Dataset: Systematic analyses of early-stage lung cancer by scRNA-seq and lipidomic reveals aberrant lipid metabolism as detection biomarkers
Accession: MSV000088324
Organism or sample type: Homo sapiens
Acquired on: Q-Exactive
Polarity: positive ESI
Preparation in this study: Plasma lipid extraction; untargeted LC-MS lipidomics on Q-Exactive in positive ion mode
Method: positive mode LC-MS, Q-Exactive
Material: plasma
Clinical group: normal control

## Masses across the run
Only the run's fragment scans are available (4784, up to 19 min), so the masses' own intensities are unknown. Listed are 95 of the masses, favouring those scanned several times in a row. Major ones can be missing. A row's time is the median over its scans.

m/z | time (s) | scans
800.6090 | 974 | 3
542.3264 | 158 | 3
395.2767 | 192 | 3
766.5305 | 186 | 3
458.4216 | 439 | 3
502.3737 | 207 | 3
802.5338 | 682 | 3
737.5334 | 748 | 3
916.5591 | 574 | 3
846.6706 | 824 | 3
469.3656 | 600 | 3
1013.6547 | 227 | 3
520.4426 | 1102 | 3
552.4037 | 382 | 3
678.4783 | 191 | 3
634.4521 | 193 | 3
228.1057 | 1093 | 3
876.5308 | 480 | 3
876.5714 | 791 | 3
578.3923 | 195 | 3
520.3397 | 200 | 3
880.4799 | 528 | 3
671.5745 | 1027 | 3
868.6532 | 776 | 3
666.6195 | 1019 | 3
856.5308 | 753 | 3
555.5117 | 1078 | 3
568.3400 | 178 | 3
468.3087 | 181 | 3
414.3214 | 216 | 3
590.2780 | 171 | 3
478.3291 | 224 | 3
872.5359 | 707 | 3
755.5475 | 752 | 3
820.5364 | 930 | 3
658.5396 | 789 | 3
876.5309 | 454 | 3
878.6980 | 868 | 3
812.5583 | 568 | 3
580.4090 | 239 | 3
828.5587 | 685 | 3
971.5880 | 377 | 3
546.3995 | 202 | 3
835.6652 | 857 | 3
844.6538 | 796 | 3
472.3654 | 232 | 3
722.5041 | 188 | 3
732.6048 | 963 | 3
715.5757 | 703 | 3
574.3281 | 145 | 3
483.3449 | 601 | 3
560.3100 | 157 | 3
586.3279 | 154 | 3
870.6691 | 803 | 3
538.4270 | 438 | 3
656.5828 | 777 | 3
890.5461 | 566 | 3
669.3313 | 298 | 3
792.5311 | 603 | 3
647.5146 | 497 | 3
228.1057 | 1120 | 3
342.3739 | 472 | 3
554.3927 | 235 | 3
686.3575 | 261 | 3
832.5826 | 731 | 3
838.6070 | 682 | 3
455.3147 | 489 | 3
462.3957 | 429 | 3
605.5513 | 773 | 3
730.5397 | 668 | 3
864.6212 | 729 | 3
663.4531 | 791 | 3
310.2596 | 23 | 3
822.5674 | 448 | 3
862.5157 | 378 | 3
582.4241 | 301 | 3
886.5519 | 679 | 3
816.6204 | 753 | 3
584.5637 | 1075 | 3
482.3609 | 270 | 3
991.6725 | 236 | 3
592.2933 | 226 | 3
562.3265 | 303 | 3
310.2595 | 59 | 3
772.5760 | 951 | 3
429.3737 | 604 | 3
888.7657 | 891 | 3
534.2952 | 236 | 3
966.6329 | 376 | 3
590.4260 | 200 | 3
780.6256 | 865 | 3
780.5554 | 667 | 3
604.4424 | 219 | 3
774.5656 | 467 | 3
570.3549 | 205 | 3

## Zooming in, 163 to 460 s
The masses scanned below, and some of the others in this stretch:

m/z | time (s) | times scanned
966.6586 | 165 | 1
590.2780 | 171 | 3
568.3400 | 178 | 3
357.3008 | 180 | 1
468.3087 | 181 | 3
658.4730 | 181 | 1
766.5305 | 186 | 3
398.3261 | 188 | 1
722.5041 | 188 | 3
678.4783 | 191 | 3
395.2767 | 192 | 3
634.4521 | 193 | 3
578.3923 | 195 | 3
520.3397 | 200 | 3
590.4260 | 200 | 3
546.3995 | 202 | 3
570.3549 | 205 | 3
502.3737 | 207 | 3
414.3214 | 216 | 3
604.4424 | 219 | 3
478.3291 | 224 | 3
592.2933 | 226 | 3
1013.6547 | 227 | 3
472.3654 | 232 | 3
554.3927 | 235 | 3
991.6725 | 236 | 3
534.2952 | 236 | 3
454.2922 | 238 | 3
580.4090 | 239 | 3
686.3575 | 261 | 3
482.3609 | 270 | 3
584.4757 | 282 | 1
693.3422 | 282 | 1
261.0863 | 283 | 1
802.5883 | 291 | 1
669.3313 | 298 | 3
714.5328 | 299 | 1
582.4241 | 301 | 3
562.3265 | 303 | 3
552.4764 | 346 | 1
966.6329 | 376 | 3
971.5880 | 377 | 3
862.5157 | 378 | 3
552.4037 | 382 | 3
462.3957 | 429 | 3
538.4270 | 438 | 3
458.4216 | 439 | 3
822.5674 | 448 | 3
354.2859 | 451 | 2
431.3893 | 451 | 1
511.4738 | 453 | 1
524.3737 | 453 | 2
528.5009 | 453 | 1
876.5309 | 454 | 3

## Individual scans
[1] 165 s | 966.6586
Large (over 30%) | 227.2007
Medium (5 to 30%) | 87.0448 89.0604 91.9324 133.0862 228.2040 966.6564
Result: Likely formula C46H92O19 ([M+NH4]+, ion C46H96NO19+). (p = 0.93).
Possible structures for C46H92O19 [M+NH4]+ (probability):
CCCCCCCCCCCC(=O)OCCOCCOCCOCCOCCOCCOCCOCCOCCOCCOCCOCCOCCOCCOCCOCCOCCO (in silico), p=19%
something else, p=81%
Fragment ions:
87.0448 = C4H7O2+
89.0604 = C4H9O2+
133.0862 = C6H13O3+
227.2007 = C14H27O2+
966.6564 = precursor

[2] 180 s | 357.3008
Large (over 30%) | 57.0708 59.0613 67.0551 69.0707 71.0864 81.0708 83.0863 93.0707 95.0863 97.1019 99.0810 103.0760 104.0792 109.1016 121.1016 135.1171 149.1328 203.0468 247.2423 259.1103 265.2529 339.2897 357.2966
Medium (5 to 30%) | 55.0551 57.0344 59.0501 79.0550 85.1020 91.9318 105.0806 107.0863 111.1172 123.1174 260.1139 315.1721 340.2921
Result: Level 3: C21H40O4 | [M+H]+ | MG 18:1 or isomer. The chain is known only by its carbons and double bonds.
Fragment ions:
55.0551 = C4H7+
57.0344 = C3H5O+
57.0708 = C4H9+
67.0551 = C5H7+
69.0707 = C5H9+
71.0864 = C5H11+
79.0550 = C6H7+
81.0708 = C6H9+
83.0863 = C6H11+
85.1020 = C6H13+
93.0707 = C7H9+
95.0863 = C7H11+
97.1019 = C7H13+
99.0810 = C6H11O+
107.0863 = C8H11+
109.1016 = C8H13+
111.1172 = C8H15+
121.1016 = C9H13+
123.1174 = C9H15+
135.1171 = C10H15+
149.1328 = C11H17+
247.2423 = C18H31+
265.2529 = C18H33O+ (loss of C3H8O3)
339.2897 = C21H39O3+ (loss of H2O)

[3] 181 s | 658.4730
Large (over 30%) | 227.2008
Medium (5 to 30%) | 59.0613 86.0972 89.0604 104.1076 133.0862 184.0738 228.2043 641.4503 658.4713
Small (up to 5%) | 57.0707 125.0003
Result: Composition C32H68NO12+; not identified further. (p = 0.98).
Fragment ions:
89.0604 = C4H9O2+
133.0862 = C6H13O3+
227.2008 = C14H27O2+
641.4503 = C32H65O12+ (loss of NH3)
658.4713 = precursor

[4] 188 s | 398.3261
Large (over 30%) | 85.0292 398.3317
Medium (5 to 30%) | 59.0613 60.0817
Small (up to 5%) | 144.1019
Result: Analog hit: CAR 16:0 | [M+H]+ | delta -2.0157 | -H2. That gives C23H43NO4 ([M+H]+). Likely change: two fewer hydrogens (one more ring or double bond). The link is tentative.
Fragment ions:
60.0817 = C3H10N+
85.0292 = C4H5O2+
144.1019 = C7H14NO2+
398.3317 = precursor

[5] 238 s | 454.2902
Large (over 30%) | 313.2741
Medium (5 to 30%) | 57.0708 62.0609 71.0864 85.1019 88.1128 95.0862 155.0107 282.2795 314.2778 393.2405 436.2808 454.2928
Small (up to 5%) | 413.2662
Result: C21H44NO7P, seen as [M+H]+: LPE 16:0. The spectrum gives chain length, not branching or attachment site.
Fragment ions:
57.0708 = C4H9+
62.0609 = C2H8NO+
71.0864 = C5H11+
85.1019 = C6H13+
95.0862 = C7H11+
155.0107 = C3H8O5P+
282.2795 = C18H36NO+
313.2741 = C19H37O3+
393.2405 = C19H38O6P+ (loss of C2H7NO)
454.2928 = precursor

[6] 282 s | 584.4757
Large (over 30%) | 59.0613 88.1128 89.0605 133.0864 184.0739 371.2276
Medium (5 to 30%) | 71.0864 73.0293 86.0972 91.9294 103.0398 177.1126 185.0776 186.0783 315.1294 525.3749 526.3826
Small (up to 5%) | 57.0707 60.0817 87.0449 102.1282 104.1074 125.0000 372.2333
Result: Low-mass fragments fit 103.0398 C4H7O3+, 89.0605 C4H9O2+, 88.1128 C5H14N+, 86.0972 C5H12N+, 73.0293 C3H5O2+, 71.0864 C5H11+, 59.0613 C2H7N2+. Often a marker: 89.0605 (polyethylene glycol unit); isomers are possible. No confident formula. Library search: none.

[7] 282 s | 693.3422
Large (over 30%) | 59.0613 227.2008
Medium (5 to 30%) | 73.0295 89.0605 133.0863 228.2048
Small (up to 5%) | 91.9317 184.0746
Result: Low-mass fragments fit 89.0605 C4H9O2+, 73.0295 C3H5O2+, 59.0613 C2H7N2+. Often a marker: 89.0605 (polyethylene glycol unit); isomers are possible. No confident formula. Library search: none.

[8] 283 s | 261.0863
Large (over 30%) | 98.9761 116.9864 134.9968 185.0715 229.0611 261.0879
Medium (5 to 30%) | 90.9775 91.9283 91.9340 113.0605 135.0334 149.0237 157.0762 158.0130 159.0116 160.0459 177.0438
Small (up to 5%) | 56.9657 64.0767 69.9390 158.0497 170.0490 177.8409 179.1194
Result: Probably not a sample metabolite as such: calcium adduct ion, CaC7H20NO5Na+. (p = 0.60)

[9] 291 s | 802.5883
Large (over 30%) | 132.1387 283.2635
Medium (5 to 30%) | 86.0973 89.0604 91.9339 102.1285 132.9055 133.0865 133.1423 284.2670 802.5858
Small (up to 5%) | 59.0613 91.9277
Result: Composition C40H84NO14+; not identified further. (p = 0.98).
Fragment ions:
89.0604 = C4H9O2+
133.0865 = C6H13O3+
283.2635 = C18H35O2+
802.5858 = precursor

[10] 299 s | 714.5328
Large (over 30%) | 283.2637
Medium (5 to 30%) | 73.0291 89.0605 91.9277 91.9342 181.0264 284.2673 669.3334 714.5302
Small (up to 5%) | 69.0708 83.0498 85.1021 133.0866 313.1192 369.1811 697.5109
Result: Likely formula C36H72O12 ([M+NH4]+, ion C36H76NO12+). (p = 0.92). Likely class: Fatty Acyls.
Possible structures for C36H72O12 [M+NH4]+ (probability):
CCCCCCCCCCCCCCCC(=O)OCCOCCOCCOCCOCCOCCOCCOCCOCCOCCO, p=51%
something else, p=49%
Fragment ions:
69.0708 = C5H9+
73.0291 = C3H5O2+
89.0605 = C4H9O2+
133.0866 = C6H13O3+
283.2637 = C18H35O2+

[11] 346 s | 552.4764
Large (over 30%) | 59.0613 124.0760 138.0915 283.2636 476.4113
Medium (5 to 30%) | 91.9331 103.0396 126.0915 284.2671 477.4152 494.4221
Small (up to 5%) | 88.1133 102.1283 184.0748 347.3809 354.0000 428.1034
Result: Low-mass fragments fit 103.0396 C4H7O3+, 59.0613 C2H7N2+. Formula candidates: C32H62N3O4+ 0.08. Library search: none.

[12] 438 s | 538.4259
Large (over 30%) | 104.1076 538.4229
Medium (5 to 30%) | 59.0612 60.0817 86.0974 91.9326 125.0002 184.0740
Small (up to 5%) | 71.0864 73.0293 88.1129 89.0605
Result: Composition C28H61NO6P+; not identified further. (p = 1.00).
Fragment ions:
60.0817 = C3H10N+
71.0864 = C5H11+
73.0293 = C3H5O2+
86.0974 = C5H12N+
104.1076 = C5H14NO+
125.0002 = C2H6O4P+
184.0740 = C5H15NO4P+
538.4229 = precursor

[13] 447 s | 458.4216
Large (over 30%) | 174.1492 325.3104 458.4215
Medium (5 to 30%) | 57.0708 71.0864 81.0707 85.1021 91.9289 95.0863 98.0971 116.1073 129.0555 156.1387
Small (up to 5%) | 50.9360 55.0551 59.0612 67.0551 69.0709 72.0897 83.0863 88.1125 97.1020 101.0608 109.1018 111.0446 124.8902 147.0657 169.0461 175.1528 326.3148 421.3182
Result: Composition C27H56NO4+; not identified further. (p = 0.98).
Fragment ions:
57.0708 = C4H9+
67.0551 = C5H7+
71.0864 = C5H11+
81.0707 = C6H9+
83.0863 = C6H11+
85.1021 = C6H13+
88.1125 = C5H14N+
95.0863 = C7H11+
97.1020 = C7H13+
98.0971 = C6H12N+
101.0608 = C5H9O2+
109.1018 = C8H13+
111.0446 = C6H7O2+
116.1073 = C6H14NO+
129.0555 = C6H9O3+
147.0657 = C6H11O4+
156.1387 = C9H18NO+
174.1492 = C9H20NO2+
325.3104 = C21H41O2+
458.4215 = precursor

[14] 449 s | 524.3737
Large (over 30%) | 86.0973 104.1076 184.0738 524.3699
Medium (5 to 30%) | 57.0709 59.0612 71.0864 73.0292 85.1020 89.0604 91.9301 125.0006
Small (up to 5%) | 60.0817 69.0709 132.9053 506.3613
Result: Lipid: LPC 18:0 (C26H54NO7P, [M+H]+). Branching and the place of the chain on the backbone are not determined.
Fragment ions:
57.0709 = C4H9+
60.0817 = C3H10N+
71.0864 = C5H11+
73.0292 = C3H5O2+
85.1020 = C6H13+
86.0973 = C5H12N+
104.1076 = C5H14NO+
125.0006 = C2H6O4P+
184.0738 = C5H15NO4P+
506.3613 = C26H53NO6P+ (loss of H2O)
524.3699 = precursor

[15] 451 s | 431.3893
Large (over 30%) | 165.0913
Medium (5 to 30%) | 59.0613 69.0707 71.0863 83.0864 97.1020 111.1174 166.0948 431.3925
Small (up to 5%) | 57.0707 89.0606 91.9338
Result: Composition C29H51O2+; not identified further. (p = 1.00). Likely class: Prenol lipids.
Fragment ions:
69.0707 = C5H9+
71.0863 = C5H11+
83.0864 = C6H11+
97.1020 = C7H13+
111.1174 = C8H15+
165.0913 = C10H13O2+
431.3925 = precursor

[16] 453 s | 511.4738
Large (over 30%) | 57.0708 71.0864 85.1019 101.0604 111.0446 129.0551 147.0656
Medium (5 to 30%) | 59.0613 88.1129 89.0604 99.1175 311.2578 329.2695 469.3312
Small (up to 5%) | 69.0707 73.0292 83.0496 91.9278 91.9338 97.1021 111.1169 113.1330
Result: Composition C32H63O4+; not identified further. (p = 0.99).
Fragment ions:
57.0708 = C4H9+
71.0864 = C5H11+
73.0292 = C3H5O2+
85.1019 = C6H13+
99.1175 = C7H15+
101.0604 = C5H9O2+
111.0446 = C6H7O2+
113.1330 = C8H17+
129.0551 = C6H9O3+
147.0656 = C6H11O4+
311.2578 = C19H35O3+
329.2695 = C19H37O4+

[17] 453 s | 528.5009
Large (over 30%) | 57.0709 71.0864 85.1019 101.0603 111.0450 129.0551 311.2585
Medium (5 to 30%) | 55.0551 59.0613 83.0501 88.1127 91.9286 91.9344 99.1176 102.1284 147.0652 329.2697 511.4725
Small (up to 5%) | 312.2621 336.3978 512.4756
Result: Likely formula C32H62O4 ([M+NH4]+, ion C32H66NO4+). (p = 0.99). Likely class: Fatty Acyls.
Possible structures for C32H62O4 [M+NH4]+ (probability):
bis(11-methyldodecyl) hexanedioate, CC(C)CCCCCCCCCCOC(=O)CCCCC(=O)OCCCCCCCCCCC(C)C, p=23%
ditridecyl hexanedioate, CCCCCCCCCCCCCOC(=O)CCCCC(=O)OCCCCCCCCCCCCC, p=6%
bis(3-butylnonyl) hexanedioate, CCCCCCC(CCCC)CCOC(=O)CCCCC(=O)OCCC(CCCC)CCCCCC, p=5%
something else, p=66%
Fragment ions:
55.0551 = C4H7+
57.0709 = C4H9+
71.0864 = C5H11+
83.0501 = C5H7O+
85.1019 = C6H13+
99.1176 = C7H15+
101.0603 = C5H9O2+
111.0450 = C6H7O2+
129.0551 = C6H9O3+
147.0652 = C6H11O4+
329.2697 = C19H37O4+
511.4725 = C32H63O4+ (loss of NH3)

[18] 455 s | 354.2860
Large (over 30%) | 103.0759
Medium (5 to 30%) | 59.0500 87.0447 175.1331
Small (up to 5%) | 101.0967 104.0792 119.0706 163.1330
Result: Likely formula C17H36O6 ([M+NH4]+, ion C17H40NO6+). (p = 0.95). Likely class: Organooxygen compounds.
Possible structures for C17H36O6 [M+NH4]+ (probability):
CCCCOCCOCCOCOCCOCCOCCCC, p=42%
something else, p=58%
Fragment ions:
59.0500 = C3H7O+
87.0447 = C4H7O2+
103.0759 = C5H11O2+
175.1331 = C9H19O3+

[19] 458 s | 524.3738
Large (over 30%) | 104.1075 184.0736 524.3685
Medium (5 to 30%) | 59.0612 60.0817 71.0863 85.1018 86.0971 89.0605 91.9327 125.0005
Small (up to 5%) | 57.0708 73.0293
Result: [M+H]+ of LPC 18:0, C26H54NO7P (rule-based lipid annotation).
Fragment ions:
57.0708 = C4H9+
60.0817 = C3H10N+
71.0863 = C5H11+
85.1018 = C6H13+
86.0971 = C5H12N+
104.1075 = C5H14NO+
125.0005 = C2H6O4P+
184.0736 = C5H15NO4P+
524.3685 = precursor

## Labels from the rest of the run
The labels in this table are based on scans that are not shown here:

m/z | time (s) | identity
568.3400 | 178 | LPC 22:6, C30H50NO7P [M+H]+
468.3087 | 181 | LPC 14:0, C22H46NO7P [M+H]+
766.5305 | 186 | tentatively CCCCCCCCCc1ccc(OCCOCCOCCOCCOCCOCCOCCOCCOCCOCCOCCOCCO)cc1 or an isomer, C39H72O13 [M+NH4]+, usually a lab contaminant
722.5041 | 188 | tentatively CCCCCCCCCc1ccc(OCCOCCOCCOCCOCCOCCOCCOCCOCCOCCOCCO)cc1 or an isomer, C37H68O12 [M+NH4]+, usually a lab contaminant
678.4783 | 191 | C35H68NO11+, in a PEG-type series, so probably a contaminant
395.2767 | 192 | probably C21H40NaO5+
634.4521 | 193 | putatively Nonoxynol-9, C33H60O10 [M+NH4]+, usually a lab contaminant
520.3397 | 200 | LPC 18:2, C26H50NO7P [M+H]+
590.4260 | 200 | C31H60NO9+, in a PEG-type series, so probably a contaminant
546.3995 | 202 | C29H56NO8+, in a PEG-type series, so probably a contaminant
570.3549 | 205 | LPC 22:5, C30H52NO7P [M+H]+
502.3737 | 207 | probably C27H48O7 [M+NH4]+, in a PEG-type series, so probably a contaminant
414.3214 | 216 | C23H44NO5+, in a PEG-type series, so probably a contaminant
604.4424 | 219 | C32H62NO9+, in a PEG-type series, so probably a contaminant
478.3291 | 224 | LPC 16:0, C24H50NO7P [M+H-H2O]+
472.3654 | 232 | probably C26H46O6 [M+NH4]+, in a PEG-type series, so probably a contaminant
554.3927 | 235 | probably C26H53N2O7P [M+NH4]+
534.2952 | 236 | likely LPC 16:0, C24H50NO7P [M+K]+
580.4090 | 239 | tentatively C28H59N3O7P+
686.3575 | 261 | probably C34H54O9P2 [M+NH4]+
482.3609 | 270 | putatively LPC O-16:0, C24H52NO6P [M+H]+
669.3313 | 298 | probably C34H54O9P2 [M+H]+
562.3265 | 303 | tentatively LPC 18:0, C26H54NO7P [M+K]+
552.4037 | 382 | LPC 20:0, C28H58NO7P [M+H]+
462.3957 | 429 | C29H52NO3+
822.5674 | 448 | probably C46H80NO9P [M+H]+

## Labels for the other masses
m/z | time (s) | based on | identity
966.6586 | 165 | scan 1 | probably C46H92O19 [M+NH4]+
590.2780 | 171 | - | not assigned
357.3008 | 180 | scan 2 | tentatively MG 18:1 or an isomer, C21H40O4 [M+H]+
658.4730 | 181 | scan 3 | C32H68NO12+
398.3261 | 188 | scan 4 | probably C23H43NO4 [M+H]+
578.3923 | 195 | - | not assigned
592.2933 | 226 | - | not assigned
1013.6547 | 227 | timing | probably [2M+Na]+ of the molecule that gives 478.3291 (LPC 16:0)
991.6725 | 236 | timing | probably [2M+H]+ of the molecule that gives 534.2952 (likely LPC 16:0)
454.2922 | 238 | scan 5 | putatively LPE 16:0, C21H44NO7P [M+H]+
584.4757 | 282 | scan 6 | not assigned
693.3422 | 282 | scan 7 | not assigned
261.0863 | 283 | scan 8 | probably a calcium adduct ion
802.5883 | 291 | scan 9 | C40H84NO14+
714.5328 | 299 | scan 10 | probably C36H72O12 [M+NH4]+
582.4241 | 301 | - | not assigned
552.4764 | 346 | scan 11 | not assigned
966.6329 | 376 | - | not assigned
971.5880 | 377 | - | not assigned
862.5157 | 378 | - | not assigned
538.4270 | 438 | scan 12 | C28H61NO6P+
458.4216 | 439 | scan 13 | C27H56NO4+
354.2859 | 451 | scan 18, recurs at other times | probably C17H36O6 [M+NH4]+ (perhaps background, or a peak's tail)
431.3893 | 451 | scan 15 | C29H51O2+
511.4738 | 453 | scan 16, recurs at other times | C32H63O4+ (perhaps background, or a peak's tail)
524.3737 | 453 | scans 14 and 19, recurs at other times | LPC 18:0, C26H54NO7P [M+H]+ (perhaps background, or a peak's tail)
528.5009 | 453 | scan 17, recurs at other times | probably C32H62O4 [M+NH4]+ (perhaps background, or a peak's tail)
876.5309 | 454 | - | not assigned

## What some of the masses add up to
- At 224 s, 2 masses probably come from one molecule, LPC 16:0 (C24H50NO7P): 478.3291 [M+H-H2O]+ and 1013.6547 [2M+Na]+.
- At 236 s, 2 masses probably come from one molecule, likely LPC 16:0 (C24H50NO7P): 534.2952 [M+K]+ and 991.6725 [2M+H]+.